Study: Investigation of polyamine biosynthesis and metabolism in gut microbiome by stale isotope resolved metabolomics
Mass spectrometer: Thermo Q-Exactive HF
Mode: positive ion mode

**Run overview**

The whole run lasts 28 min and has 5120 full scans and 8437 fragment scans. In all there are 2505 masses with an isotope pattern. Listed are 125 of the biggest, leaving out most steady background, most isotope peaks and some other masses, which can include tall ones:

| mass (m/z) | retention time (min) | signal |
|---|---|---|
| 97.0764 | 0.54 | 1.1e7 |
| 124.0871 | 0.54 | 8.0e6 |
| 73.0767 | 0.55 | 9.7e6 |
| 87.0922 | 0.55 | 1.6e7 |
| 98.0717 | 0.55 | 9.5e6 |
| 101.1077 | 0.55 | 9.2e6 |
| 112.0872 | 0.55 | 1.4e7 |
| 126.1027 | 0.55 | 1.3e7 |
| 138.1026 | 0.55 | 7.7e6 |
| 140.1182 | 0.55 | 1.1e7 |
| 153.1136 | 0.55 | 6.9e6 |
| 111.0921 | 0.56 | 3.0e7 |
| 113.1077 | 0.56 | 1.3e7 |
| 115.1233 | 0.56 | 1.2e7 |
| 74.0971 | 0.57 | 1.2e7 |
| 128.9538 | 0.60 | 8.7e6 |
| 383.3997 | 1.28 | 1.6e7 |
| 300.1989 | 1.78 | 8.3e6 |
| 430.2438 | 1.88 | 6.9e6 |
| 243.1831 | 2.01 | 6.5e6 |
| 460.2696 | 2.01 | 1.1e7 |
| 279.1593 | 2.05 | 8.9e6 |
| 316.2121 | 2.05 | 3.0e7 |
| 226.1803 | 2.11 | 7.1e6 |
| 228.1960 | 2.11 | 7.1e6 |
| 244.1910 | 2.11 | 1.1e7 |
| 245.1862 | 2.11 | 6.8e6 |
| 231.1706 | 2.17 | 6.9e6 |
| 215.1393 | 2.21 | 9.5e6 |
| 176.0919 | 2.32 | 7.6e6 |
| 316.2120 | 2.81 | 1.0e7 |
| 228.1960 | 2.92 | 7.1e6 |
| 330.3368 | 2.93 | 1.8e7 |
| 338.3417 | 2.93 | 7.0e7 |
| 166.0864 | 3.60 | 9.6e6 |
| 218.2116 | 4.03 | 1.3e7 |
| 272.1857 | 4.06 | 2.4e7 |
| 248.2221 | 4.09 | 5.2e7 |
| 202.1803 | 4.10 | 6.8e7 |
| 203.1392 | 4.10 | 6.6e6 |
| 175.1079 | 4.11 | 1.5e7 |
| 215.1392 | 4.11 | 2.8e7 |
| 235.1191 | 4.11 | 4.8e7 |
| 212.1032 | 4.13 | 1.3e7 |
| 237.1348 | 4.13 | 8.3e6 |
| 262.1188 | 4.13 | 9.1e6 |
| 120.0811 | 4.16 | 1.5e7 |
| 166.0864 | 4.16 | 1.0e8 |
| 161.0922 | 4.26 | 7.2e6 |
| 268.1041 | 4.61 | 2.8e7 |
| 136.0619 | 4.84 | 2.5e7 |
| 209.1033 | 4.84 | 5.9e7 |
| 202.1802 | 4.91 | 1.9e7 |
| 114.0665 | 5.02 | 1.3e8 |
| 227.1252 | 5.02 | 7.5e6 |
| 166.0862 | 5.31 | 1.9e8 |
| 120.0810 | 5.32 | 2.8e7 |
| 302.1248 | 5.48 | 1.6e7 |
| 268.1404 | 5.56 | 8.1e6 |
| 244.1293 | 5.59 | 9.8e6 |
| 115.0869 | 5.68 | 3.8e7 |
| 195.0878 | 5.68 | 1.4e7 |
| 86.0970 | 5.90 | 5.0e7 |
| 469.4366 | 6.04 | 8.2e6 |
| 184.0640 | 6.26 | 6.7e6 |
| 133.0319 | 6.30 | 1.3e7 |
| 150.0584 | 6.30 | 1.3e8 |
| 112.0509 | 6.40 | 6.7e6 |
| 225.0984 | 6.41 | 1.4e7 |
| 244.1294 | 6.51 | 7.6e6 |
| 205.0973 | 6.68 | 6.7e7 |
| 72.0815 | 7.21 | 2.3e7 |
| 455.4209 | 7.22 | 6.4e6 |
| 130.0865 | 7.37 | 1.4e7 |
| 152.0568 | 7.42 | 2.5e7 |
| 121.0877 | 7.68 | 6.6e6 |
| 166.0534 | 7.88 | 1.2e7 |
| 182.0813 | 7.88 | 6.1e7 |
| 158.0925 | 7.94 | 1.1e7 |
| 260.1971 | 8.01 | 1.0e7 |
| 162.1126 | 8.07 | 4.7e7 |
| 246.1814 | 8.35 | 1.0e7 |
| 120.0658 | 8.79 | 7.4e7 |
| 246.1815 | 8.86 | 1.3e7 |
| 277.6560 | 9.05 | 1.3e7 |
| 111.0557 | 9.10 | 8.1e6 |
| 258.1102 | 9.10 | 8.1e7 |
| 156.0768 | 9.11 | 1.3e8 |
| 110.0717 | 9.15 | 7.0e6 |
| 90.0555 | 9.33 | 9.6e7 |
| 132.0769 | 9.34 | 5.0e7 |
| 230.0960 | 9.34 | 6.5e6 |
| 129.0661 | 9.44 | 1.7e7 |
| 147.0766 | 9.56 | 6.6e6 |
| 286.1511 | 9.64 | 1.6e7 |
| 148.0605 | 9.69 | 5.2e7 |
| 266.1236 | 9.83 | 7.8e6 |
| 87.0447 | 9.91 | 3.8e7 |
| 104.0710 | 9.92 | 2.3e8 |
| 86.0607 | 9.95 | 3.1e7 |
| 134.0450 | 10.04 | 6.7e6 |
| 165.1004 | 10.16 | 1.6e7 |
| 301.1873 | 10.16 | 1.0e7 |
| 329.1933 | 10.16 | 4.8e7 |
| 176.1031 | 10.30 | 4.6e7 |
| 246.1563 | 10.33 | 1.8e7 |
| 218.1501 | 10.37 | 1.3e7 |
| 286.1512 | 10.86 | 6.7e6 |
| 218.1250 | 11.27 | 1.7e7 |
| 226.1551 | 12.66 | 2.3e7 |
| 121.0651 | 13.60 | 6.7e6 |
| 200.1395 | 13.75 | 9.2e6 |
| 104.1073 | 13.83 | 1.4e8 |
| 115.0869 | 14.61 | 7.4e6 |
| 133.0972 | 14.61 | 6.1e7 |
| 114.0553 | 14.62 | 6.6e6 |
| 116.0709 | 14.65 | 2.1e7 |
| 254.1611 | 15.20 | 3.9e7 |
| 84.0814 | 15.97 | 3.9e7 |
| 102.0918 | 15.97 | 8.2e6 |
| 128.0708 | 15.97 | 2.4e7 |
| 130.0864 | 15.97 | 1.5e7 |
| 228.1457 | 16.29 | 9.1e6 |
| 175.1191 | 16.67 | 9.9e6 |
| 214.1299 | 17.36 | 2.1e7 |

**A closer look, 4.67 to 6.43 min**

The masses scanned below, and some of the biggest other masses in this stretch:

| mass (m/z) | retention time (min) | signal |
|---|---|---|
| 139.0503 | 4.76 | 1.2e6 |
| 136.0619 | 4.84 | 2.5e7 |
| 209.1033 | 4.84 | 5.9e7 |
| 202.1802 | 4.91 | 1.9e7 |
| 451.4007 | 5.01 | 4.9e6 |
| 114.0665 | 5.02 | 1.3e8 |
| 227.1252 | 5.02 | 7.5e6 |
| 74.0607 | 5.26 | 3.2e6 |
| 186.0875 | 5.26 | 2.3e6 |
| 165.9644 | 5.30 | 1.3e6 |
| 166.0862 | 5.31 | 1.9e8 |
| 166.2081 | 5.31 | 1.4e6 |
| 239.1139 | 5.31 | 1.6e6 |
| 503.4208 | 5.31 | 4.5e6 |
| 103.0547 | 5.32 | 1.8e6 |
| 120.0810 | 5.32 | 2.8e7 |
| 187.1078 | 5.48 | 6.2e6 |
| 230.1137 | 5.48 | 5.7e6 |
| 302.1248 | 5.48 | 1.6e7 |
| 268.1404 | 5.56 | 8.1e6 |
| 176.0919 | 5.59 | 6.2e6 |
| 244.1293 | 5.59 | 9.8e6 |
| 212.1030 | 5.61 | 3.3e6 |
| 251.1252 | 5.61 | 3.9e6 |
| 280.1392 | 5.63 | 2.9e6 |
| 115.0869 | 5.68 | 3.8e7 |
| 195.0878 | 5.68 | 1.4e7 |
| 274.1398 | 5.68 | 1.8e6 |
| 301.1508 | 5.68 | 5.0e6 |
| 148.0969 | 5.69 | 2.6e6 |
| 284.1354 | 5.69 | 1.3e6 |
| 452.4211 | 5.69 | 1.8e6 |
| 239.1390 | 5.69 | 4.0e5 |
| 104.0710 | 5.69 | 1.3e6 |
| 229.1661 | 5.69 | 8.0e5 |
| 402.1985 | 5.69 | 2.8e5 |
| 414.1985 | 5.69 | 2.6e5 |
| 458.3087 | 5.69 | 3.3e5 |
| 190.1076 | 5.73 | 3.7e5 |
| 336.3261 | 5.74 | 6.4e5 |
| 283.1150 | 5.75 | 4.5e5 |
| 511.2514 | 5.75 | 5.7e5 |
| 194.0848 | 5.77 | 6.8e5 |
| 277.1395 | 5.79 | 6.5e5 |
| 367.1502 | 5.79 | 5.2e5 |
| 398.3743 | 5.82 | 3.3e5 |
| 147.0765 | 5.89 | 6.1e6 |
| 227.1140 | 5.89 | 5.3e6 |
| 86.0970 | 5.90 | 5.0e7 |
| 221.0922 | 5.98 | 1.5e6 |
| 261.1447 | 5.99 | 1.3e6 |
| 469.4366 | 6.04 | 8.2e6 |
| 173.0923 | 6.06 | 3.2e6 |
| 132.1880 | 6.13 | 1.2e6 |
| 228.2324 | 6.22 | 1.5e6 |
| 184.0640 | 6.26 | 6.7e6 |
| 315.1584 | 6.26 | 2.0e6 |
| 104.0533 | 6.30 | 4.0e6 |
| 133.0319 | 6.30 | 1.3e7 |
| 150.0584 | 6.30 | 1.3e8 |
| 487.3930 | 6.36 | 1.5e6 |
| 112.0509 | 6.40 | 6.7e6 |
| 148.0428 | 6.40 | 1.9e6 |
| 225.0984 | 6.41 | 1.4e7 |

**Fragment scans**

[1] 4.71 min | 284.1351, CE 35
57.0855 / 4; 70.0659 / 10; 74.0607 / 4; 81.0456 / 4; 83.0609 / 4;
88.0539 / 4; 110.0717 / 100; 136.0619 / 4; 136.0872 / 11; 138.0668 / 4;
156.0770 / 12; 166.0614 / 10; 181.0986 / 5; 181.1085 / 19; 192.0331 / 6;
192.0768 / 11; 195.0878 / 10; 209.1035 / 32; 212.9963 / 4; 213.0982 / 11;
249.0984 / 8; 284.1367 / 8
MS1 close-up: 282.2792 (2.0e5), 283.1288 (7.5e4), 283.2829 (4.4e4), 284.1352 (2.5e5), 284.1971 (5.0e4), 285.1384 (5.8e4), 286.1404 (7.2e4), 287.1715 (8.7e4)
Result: Mass differences fit C2H5NO2 to 209.1035. Fragments: 209.1035 C9H13N4O2+, 181.1085 C8H13N4O+, 110.0717 C5H8N3+. Tentatively CC(N)C(=O)NC(Cc1cnc[nH]1)C(=O)NCC(=O)O or a related isomer (C11H17N5O4, [M+H]+). Confidence 0.62. Likely class: Polypeptides.

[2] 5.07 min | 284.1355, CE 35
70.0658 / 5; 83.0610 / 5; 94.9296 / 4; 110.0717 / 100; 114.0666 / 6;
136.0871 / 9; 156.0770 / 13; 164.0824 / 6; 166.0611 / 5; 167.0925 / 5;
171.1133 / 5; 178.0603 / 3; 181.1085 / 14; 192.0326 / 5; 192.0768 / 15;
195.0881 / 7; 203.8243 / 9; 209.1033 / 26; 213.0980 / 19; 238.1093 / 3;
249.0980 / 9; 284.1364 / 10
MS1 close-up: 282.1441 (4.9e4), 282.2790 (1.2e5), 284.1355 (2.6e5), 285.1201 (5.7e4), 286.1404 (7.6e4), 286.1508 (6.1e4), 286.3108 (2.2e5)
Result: Mass differences fit C2H5NO2 to 209.1033. Peaks explained: 209.1033 C9H13N4O2+, 192.0768 C9H10N3O2+, 181.1085 C8H13N4O+, 156.0770 C6H10N3O2+, 136.0871 C7H10N3+, 110.0717 C5H8N3+. Tentatively CC(N)C(=O)NC(Cc1cnc[nH]1)C(=O)NCC(=O)O or a related isomer (C11H17N5O4, [M+H]+). Confidence 0.62. Likely class: Polypeptides.

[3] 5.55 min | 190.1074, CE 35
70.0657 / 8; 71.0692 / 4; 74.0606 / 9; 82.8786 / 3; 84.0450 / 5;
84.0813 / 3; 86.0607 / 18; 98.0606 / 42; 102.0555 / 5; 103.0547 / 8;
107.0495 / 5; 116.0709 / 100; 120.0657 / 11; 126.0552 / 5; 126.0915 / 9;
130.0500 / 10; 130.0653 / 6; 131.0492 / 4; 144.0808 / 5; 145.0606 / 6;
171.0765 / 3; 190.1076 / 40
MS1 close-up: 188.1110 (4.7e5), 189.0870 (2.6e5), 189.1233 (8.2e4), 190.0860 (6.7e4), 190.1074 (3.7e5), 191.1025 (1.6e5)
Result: Fragment formulas: 120.0657 C4H10NO3+, 116.0709 C5H10NO2+, 98.0606 C5H8NO+, 86.0607 C4H8NO+. Ion formula C8H16NO4+; adduct and structure open. Confidence 1.00. Likely class: Carboxylic acids and derivatives.

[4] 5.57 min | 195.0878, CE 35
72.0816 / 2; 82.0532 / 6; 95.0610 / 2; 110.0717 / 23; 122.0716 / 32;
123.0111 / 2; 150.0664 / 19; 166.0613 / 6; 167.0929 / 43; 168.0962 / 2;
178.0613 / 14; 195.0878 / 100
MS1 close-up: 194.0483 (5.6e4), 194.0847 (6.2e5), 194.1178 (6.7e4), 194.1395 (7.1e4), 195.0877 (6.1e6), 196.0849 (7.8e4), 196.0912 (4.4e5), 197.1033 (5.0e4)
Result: Peaks explained: 167.0929 C7H11N4O+, 150.0664 C7H8N3O+, 122.0716 C6H8N3+, 110.0717 C5H8N3+. Ion formula C8H11N4O2+; adduct and structure open. Confidence 1.00. Likely class: Carboxylic acids and derivatives.

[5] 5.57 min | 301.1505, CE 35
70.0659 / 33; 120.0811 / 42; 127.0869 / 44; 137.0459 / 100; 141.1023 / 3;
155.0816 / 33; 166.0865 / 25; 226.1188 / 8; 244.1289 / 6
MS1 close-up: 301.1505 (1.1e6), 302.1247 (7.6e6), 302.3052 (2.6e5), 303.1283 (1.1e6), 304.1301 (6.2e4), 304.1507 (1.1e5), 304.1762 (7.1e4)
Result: Fragment formulas: 226.1188 C10H16N3O3+, 166.0865 C9H12NO2+, 155.0816 C7H11N2O2+, 127.0869 C6H11N2O+, 120.0811 C8H10N+, 70.0659 C4H8N+. Ion formula C12H21N4O5+; adduct and structure open. Confidence 0.99. Likely class: Polypeptides.

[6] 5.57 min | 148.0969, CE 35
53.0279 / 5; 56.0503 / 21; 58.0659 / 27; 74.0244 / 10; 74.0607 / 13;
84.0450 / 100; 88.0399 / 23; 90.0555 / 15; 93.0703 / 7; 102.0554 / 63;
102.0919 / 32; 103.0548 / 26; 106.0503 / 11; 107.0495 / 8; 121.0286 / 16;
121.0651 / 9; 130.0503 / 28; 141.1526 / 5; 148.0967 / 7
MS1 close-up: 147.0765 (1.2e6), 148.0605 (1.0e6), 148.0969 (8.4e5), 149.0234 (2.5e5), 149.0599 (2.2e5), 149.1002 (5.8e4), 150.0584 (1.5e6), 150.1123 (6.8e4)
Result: Assigned product ions: 102.0919 C5H12NO+, 102.0554 C4H8NO2+, 88.0399 C3H6NO2+, 84.0450 C4H6NO+, 58.0659 C3H8N+, 56.0503 C3H6N+. Ion formula C6H14NO3+; adduct and structure open. Confidence 1.00. Likely class: Carboxylic acids and derivatives.

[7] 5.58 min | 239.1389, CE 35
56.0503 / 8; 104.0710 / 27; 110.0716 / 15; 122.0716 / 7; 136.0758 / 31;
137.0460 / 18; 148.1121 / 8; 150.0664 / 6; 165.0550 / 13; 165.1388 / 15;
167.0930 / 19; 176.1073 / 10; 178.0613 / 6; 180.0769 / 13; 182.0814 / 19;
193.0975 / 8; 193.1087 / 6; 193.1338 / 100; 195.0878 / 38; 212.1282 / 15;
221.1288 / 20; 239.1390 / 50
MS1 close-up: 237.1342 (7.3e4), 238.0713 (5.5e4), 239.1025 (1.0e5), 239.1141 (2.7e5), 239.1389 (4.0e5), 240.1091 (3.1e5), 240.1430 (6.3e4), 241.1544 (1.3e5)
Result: Mass differences fit H2O to 221.1288, HCN to 212.1282, CH2O2 to 193.1338, C2H2O3 to 165.1388. Assigned ions: 221.1288 C12H17N2O2+, 193.1338 C11H17N2O+, 182.0814 C9H12NO3+, 165.1388 C10H17N2+, 136.0758 C8H10NO+, 104.0710 C4H10NO2+. Tentatively NCCCNC(Cc1ccc(O)cc1)C(=O)O (C12H18N2O3, [M+H]+). Confidence 0.61.
Ranked candidates for C12H18N2O3 [M+H]+: NCCCNC(Cc1ccc(O)cc1)C(=O)O: 0.61; something else: 0.39

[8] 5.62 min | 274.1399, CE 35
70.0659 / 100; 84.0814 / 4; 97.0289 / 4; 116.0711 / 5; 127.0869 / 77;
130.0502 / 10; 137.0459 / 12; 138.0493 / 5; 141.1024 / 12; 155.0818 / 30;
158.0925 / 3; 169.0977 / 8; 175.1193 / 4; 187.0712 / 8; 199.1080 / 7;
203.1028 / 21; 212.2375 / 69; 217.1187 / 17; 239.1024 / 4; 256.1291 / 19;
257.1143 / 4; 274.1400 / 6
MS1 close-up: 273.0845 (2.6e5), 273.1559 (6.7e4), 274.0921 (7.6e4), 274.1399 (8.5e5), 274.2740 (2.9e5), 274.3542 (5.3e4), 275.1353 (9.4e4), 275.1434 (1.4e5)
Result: Mass differences fit H2O to 256.1291. Assigned ions: 155.0818 C7H11N2O2+, 127.0869 C6H11N2O+, 70.0659 C4H8N+. Tentatively Gly-Pro-Thr, CC(O)C(NC(=O)C1CCCN1C(=O)CN)C(=O)O or a related isomer (C11H19N3O5, [M+H]+). Confidence 0.50. Likely class: Polypeptides.
Ranked candidates for C11H19N3O5 [M+H]+: Gly-Pro-Thr, CC(O)C(NC(=O)C1CCCN1C(=O)CN)C(=O)O: 0.38; something else: 0.62

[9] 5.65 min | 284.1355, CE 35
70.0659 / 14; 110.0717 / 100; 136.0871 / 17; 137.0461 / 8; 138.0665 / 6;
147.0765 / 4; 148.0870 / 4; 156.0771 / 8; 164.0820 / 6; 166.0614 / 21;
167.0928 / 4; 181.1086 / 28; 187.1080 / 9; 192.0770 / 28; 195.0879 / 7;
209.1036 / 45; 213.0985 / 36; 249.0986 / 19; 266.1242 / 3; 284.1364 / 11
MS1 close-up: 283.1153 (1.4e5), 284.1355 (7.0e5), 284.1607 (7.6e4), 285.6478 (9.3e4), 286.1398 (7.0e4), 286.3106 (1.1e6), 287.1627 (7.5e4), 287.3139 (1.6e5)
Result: Mass differences fit H2O + NH3 to 249.0986, C2H5NO2 to 209.1036. Assigned product ions: 213.0985 C8H13N4O3+, 209.1036 C9H13N4O2+, 192.0770 C9H10N3O2+, 181.1086 C8H13N4O+, 166.0614 C7H8N3O2+, 110.0717 C5H8N3+. Tentatively CC(N)C(=O)NC(Cc1cnc[nH]1)C(=O)NCC(=O)O or a related isomer (C11H17N5O4, [M+H]+). Confidence 0.63. Likely class: Polypeptides.

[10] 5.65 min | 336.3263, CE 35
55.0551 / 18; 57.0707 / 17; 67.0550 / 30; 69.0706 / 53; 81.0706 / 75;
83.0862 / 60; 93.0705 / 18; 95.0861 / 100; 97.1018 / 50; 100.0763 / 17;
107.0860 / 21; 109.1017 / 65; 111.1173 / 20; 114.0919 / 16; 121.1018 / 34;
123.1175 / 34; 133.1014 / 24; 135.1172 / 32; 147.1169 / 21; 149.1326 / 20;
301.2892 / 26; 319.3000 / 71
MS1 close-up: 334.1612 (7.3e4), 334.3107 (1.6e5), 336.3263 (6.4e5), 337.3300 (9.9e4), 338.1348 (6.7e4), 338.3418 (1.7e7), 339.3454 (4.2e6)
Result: Ion C22H42NO+, likely [M+H]+ of C22H41NO; structure open. Confidence 0.92.

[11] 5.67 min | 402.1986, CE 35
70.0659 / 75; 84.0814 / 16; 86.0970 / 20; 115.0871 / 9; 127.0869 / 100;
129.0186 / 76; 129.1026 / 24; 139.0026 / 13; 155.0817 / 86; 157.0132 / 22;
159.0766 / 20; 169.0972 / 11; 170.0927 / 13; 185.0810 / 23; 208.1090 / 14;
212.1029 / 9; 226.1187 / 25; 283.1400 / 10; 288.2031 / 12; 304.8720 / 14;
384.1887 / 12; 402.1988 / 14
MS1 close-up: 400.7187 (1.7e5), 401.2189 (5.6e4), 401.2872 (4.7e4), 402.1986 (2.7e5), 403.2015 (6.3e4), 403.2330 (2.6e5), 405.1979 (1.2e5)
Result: Mass differences fit H2O to 384.1887. Fragments: 155.0817 C7H11N2O2+, 129.0186 C5H5O4+, 127.0869 C6H11N2O+. Ion C16H28N5O7+, likely [M+H]+ of C16H27N5O7; structure open. Confidence 0.81. Likely class: Polypeptides.

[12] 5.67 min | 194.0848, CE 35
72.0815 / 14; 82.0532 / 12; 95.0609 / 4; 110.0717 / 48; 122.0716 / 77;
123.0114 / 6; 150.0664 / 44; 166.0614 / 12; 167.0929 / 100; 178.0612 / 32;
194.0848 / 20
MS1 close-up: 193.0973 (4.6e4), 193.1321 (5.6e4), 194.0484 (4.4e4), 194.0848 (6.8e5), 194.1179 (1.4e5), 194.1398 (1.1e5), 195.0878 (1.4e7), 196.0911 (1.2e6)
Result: By mass alone: 72.0815 C4H10N+.

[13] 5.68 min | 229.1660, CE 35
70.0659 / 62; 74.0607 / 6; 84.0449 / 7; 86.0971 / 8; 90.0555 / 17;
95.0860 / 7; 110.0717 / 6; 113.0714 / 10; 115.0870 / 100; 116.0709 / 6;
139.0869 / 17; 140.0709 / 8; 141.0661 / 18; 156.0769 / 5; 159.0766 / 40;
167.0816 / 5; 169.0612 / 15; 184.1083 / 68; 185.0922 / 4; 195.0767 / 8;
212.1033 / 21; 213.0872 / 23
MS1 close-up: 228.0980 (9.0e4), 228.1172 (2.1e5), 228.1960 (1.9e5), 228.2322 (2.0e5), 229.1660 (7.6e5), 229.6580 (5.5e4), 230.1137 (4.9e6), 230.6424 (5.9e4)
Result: Mass differences fit C2H7N to 184.1083. Peaks explained: 184.1083 C8H14N3O2+, 141.0661 C6H9N2O2+, 115.0870 C5H11N2O+, 70.0659 C4H8N+. Ion formula probably C10H21N4O2+. Confidence 0.58. Likely class: Carboxylic acids and derivatives.

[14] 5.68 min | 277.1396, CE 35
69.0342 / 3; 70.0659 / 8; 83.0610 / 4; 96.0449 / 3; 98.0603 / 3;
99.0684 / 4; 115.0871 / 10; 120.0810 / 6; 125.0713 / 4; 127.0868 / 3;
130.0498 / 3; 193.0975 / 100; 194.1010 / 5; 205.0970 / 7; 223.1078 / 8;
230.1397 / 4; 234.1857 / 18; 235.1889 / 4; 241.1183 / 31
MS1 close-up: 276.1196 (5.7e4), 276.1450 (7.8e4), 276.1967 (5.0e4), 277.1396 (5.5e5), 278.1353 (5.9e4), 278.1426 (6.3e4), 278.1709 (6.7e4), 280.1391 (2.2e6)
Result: Mass differences fit 2 H2O to 241.1183. Fragment formulas: 241.1183 C11H17N2O4+, 193.0975 C10H13N2O2+, 115.0871 C5H11N2O+, 70.0659 C4H8N+. Ion C11H21N2O6+, likely [M+H]+ of C11H20N2O6; structure open. Confidence 0.76.
Ranked candidates for C11H20N2O6 [M+H]+: O=C(NC1C(O)OC(CO)C(O)C1O)C1CCCN1: 0.10; O=C1NCCCC1NCC(=O)C(O)C(O)C(O)CO (in silico): 0.04; something else: 0.86

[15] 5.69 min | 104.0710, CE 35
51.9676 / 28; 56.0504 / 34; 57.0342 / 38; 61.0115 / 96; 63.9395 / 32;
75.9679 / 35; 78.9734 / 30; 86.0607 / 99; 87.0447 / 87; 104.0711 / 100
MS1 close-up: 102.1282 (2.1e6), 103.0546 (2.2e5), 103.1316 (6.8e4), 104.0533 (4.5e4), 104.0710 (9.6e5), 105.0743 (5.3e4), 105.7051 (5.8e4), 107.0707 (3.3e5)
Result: Fragments: 87.0447 C4H7O2+, 86.0607 C4H8NO+, 57.0342 C3H5O+, 56.0504 C3H6N+. Ion formula C4H10NO2+; adduct and structure open. Possibly formed in the source. Confidence 1.00.

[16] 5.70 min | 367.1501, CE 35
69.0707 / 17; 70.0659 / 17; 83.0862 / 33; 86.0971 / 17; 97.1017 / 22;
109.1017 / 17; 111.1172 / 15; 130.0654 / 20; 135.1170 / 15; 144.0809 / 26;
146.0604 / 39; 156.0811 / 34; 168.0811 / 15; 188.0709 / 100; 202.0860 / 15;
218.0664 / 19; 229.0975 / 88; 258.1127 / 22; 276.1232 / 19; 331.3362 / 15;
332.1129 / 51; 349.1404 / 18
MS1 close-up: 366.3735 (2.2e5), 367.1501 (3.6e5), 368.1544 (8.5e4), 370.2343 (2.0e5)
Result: Mass differences fit H2O to 349.1404. Assigned ions: 229.0975 C13H13N2O2+, 188.0709 C11H10NO2+. Likely 1-beta-D-Glucopyranosyl-L-tryptophan, NC(Cc1cn(C2OC(CO)C(O)C(O)C2O)c2ccccc12)C(=O)O or a close isomer (C17H22N2O7, [M+H]+). Confidence 0.81.

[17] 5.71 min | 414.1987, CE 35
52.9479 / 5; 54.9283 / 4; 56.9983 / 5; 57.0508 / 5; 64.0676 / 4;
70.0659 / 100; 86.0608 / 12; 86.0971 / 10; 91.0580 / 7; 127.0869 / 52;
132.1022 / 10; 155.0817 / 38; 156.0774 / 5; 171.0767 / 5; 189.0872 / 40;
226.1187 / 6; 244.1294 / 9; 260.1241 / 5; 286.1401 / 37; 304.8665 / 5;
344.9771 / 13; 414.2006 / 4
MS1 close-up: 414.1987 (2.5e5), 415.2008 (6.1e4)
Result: Ion C17H28N5O7+, likely [M+H]+ of C17H27N5O7; structure open. Confidence 0.90. Likely class: Polypeptides. This scan alone may not settle the call.
Ranked candidates for C17H27N5O7 [M+H]+: CC(NC(=O)CNC(=O)C1CC(O)CN1C(=O)C1CCCN1C(=O)CN)C(=O)O (in silico): 0.11; something else: 0.89

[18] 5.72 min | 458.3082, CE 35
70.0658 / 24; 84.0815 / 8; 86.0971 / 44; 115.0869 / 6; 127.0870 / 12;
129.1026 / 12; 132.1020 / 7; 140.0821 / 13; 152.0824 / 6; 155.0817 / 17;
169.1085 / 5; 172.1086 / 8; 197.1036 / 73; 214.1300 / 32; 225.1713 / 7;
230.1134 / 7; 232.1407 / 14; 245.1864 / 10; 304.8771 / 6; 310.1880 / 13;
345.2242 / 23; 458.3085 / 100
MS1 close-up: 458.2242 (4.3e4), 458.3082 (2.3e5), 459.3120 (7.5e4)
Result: Fragments: 214.1300 C8H16N5O2+, 197.1036 C8H13N4O2+, 86.0971 C5H12N+, 70.0658 C4H8N+. Ion C20H40N7O5+, likely [M+H]+ of C20H39N7O5; structure open. Confidence 0.84.

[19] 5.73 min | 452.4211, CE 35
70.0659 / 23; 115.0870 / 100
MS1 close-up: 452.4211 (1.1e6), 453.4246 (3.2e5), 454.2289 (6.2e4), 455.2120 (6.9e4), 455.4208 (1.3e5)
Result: Assigned ions: 115.0870 C5H11N2O+, 70.0659 C4H8N+. Ion formula probably C27H54N3O2+. Confidence 0.71.

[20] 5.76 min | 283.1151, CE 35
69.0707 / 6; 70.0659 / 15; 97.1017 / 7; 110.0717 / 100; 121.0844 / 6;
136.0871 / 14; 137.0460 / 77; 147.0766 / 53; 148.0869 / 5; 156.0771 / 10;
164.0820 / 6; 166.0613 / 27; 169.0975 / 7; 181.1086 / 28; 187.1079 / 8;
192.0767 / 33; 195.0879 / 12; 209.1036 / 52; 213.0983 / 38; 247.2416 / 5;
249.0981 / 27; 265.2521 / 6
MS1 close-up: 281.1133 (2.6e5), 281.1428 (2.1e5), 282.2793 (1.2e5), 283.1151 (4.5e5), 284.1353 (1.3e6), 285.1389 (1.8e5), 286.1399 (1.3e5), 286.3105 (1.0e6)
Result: By mass alone: 166.0613 C7H8N3O2+, 147.0766 C5H11N2O3+, 137.0460 C5H5N4O+, 110.0717 C5H8N3+, 70.0659 C4H8N+. Often a marker: 110.0717 (histidine immonium); isomers are possible. Tentative formulas, best first: C10H15N6O4+ 0.33.

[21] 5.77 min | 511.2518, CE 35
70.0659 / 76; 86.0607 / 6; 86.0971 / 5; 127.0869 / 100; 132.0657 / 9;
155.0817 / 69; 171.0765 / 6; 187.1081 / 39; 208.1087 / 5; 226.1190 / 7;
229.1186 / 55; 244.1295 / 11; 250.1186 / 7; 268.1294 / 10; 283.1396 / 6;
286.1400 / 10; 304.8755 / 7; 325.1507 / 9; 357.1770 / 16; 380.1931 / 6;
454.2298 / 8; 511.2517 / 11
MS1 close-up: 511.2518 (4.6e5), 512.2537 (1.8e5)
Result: Ion C22H35N6O8+, likely [M+H]+ of C22H34N6O8; structure open. Confidence 0.97. Likely class: Polypeptides.
Ranked candidates for C22H34N6O8 [M+H]+: CC(NC(=O)C1CCCN1C(=O)CN)C(=O)NCC(=O)N1CCCC1C(=O)N1CC(O)CC1C(=O)O (in silico): 0.11; something else: 0.89

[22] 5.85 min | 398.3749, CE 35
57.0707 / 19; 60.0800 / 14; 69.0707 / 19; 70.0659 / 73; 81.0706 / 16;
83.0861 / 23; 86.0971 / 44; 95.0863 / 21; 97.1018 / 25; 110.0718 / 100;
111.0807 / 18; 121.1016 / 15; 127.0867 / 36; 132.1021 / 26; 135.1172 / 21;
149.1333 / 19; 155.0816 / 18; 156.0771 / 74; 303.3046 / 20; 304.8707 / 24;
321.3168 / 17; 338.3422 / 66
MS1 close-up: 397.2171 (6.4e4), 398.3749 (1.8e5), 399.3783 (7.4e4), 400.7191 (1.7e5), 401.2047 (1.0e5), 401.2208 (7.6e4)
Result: By mass alone: 156.0771 C6H10N3O2+, 127.0867 C6H11N2O+, 110.0718 C5H8N3+, 86.0971 C5H12N+, 70.0659 C4H8N+. Often a marker: 110.0718 (histidine immonium), 86.0971 (leucine or isoleucine immonium), 70.0659 (proline immonium); isomers are possible. Tentative formulas, best first: C23H48N3O2+ 0.19.

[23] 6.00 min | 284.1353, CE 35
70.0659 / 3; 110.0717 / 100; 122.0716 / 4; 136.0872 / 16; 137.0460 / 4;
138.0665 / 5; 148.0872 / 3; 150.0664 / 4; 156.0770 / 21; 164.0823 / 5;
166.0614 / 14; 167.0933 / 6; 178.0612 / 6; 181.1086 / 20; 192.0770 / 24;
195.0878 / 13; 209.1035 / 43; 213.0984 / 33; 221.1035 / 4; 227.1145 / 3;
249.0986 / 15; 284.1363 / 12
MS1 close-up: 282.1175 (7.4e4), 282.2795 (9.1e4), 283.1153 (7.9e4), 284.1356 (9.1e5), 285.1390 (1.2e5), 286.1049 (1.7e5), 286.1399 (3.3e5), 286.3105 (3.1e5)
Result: Mass differences fit H2O + NH3 to 249.0986, C2H5NO2 to 209.1035. Assigned product ions: 213.0984 C8H13N4O3+, 209.1035 C9H13N4O2+, 192.0770 C9H10N3O2+, 181.1086 C8H13N4O+, 156.0770 C6H10N3O2+, 110.0717 C5H8N3+. Tentatively CC(N)C(=O)NC(Cc1cnc[nH]1)C(=O)NCC(=O)O or a related isomer (C11H17N5O4, [M+H]+). Confidence 0.63. Likely class: Polypeptides.

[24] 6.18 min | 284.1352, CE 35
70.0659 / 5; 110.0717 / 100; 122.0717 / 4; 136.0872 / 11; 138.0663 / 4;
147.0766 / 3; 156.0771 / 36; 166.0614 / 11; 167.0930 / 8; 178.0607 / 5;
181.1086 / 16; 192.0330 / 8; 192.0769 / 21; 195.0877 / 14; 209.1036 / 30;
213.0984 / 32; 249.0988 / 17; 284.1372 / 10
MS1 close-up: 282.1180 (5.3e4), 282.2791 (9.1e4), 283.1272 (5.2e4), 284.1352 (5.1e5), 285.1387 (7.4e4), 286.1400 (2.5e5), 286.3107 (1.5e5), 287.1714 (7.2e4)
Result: Mass differences fit H2O + NH3 to 249.0988, C2H5NO2 to 209.1036. Fragment formulas: 213.0984 C8H13N4O3+, 156.0771 C6H10N3O2+, 110.0717 C5H8N3+. Tentatively CC(N)C(=O)NC(Cc1cnc[nH]1)C(=O)NCC(=O)O or a related isomer (C11H17N5O4, [M+H]+). Confidence 0.63. Likely class: Polypeptides.

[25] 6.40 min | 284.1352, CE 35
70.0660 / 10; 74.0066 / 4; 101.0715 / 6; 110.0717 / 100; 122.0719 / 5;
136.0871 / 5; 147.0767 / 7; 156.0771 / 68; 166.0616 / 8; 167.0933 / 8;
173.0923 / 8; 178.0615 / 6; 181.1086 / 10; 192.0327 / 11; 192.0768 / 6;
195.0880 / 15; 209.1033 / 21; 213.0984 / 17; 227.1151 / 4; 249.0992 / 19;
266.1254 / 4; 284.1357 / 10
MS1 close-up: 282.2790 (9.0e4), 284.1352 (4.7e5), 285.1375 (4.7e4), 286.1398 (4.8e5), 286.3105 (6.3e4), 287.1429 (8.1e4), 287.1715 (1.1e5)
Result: Fragments: 249.0992 C11H13N4O3+, 213.0984 C8H13N4O3+, 209.1033 C9H13N4O2+, 195.0880 C8H11N4O2+, 156.0771 C6H10N3O2+, 110.0717 C5H8N3+. Ion C11H18N5O4+, likely [M+H]+ of C11H17N5O4; structure open. Confidence 0.92.
Ranked candidates for C11H17N5O4 [M+H]+: Histidylglutamine, NC(=O)CCC(NC(=O)C(N)Cc1c[nH]cn1)C(=O)O: 0.10; glutaminylhistidine, NC(=O)CCC(N)C(=O)NC(Cc1cnc[nH]1)C(=O)O: 0.04; something else: 0.86

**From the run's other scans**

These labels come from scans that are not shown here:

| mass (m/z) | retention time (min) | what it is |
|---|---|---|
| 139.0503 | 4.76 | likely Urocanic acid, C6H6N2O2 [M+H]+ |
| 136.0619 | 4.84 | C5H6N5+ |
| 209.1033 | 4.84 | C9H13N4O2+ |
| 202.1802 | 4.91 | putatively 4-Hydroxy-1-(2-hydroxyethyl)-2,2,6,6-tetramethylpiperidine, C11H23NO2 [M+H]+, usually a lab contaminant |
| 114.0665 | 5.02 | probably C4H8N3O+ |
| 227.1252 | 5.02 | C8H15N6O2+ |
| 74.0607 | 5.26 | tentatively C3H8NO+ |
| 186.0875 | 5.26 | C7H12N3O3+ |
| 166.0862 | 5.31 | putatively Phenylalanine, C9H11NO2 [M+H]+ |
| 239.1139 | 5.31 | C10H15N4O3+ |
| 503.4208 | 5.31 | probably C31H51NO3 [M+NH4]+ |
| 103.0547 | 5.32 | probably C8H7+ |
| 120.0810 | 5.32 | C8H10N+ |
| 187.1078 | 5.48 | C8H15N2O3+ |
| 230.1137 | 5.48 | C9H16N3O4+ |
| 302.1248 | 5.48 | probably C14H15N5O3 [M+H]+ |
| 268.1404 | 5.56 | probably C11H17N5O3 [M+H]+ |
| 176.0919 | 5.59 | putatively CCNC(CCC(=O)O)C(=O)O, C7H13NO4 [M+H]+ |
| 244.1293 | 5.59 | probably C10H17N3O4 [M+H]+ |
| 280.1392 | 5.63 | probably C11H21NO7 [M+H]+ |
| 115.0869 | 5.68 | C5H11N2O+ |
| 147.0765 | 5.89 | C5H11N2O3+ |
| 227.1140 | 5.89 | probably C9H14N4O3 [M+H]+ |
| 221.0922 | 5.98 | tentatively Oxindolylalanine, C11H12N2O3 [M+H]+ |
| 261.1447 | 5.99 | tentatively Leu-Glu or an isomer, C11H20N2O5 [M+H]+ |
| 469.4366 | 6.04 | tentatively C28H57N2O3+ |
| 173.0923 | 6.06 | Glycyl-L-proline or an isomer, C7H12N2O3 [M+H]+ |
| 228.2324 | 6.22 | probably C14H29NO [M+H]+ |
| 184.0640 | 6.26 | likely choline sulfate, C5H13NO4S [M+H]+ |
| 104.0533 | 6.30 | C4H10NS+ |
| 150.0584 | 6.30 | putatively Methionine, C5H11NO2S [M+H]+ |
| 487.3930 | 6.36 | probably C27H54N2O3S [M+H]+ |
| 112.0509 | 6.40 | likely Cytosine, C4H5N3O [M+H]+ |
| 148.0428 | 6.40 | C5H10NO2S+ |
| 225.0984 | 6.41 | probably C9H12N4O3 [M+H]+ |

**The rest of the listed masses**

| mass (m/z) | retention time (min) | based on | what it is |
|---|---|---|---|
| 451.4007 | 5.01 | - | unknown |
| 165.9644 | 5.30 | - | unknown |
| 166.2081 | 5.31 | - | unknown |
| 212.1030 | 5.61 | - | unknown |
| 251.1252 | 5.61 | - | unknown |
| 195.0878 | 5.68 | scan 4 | C8H11N4O2+ |
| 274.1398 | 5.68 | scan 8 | tentatively Gly-Pro-Thr or an isomer, C11H19N3O5 [M+H]+ |
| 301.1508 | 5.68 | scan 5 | C12H21N4O5+ |
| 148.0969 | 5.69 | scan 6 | C6H14NO3+ |
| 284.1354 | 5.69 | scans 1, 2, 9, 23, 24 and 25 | tentatively CC(N)C(=O)NC(Cc1cnc[nH]1)C(=O)NCC(=O)O or an isomer, C11H17N5O4 [M+H]+ |
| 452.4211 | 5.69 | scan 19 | tentatively C27H54N3O2+ |
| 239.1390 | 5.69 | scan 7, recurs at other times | tentatively NCCCNC(Cc1ccc(O)cc1)C(=O)O, C12H18N2O3 [M+H]+ (perhaps background, or a peak's tail) |
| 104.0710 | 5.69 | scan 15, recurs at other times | C4H10NO2+ (perhaps background, or a peak's tail) |
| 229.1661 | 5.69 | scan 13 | tentatively C10H21N4O2+ |
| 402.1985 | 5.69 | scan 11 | probably C16H27N5O7 [M+H]+ |
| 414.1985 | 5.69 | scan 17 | probably C17H27N5O7 [M+H]+ |
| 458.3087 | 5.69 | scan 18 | probably C20H39N7O5 [M+H]+ |
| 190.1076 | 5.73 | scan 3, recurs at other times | C8H16NO4+ (perhaps background, or a peak's tail) |
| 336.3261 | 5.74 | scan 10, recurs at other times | probably C22H41NO [M+H]+ (perhaps background, or a peak's tail) |
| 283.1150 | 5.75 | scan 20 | unknown |
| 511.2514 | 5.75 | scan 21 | probably C22H34N6O8 [M+H]+ |
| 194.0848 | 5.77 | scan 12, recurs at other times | unknown (perhaps background, or a peak's tail) |
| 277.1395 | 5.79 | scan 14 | probably C11H20N2O6 [M+H]+ |
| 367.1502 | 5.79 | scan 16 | likely 1-beta-D-Glucopyranosyl-L-tryptophan or an isomer, C17H22N2O7 [M+H]+ |
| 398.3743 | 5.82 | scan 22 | unknown |
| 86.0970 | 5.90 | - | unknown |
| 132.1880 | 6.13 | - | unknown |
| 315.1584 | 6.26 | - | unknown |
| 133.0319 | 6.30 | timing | probably [M+H-NH3]+ of the molecule that gives 150.0584 (putatively Methionine) |

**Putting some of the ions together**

- At 6.30 min, 2 masses probably come from one molecule, putatively Methionine (C5H11NO2S): 150.0584 [M+H]+ and 133.0319 [M+H-NH3]+.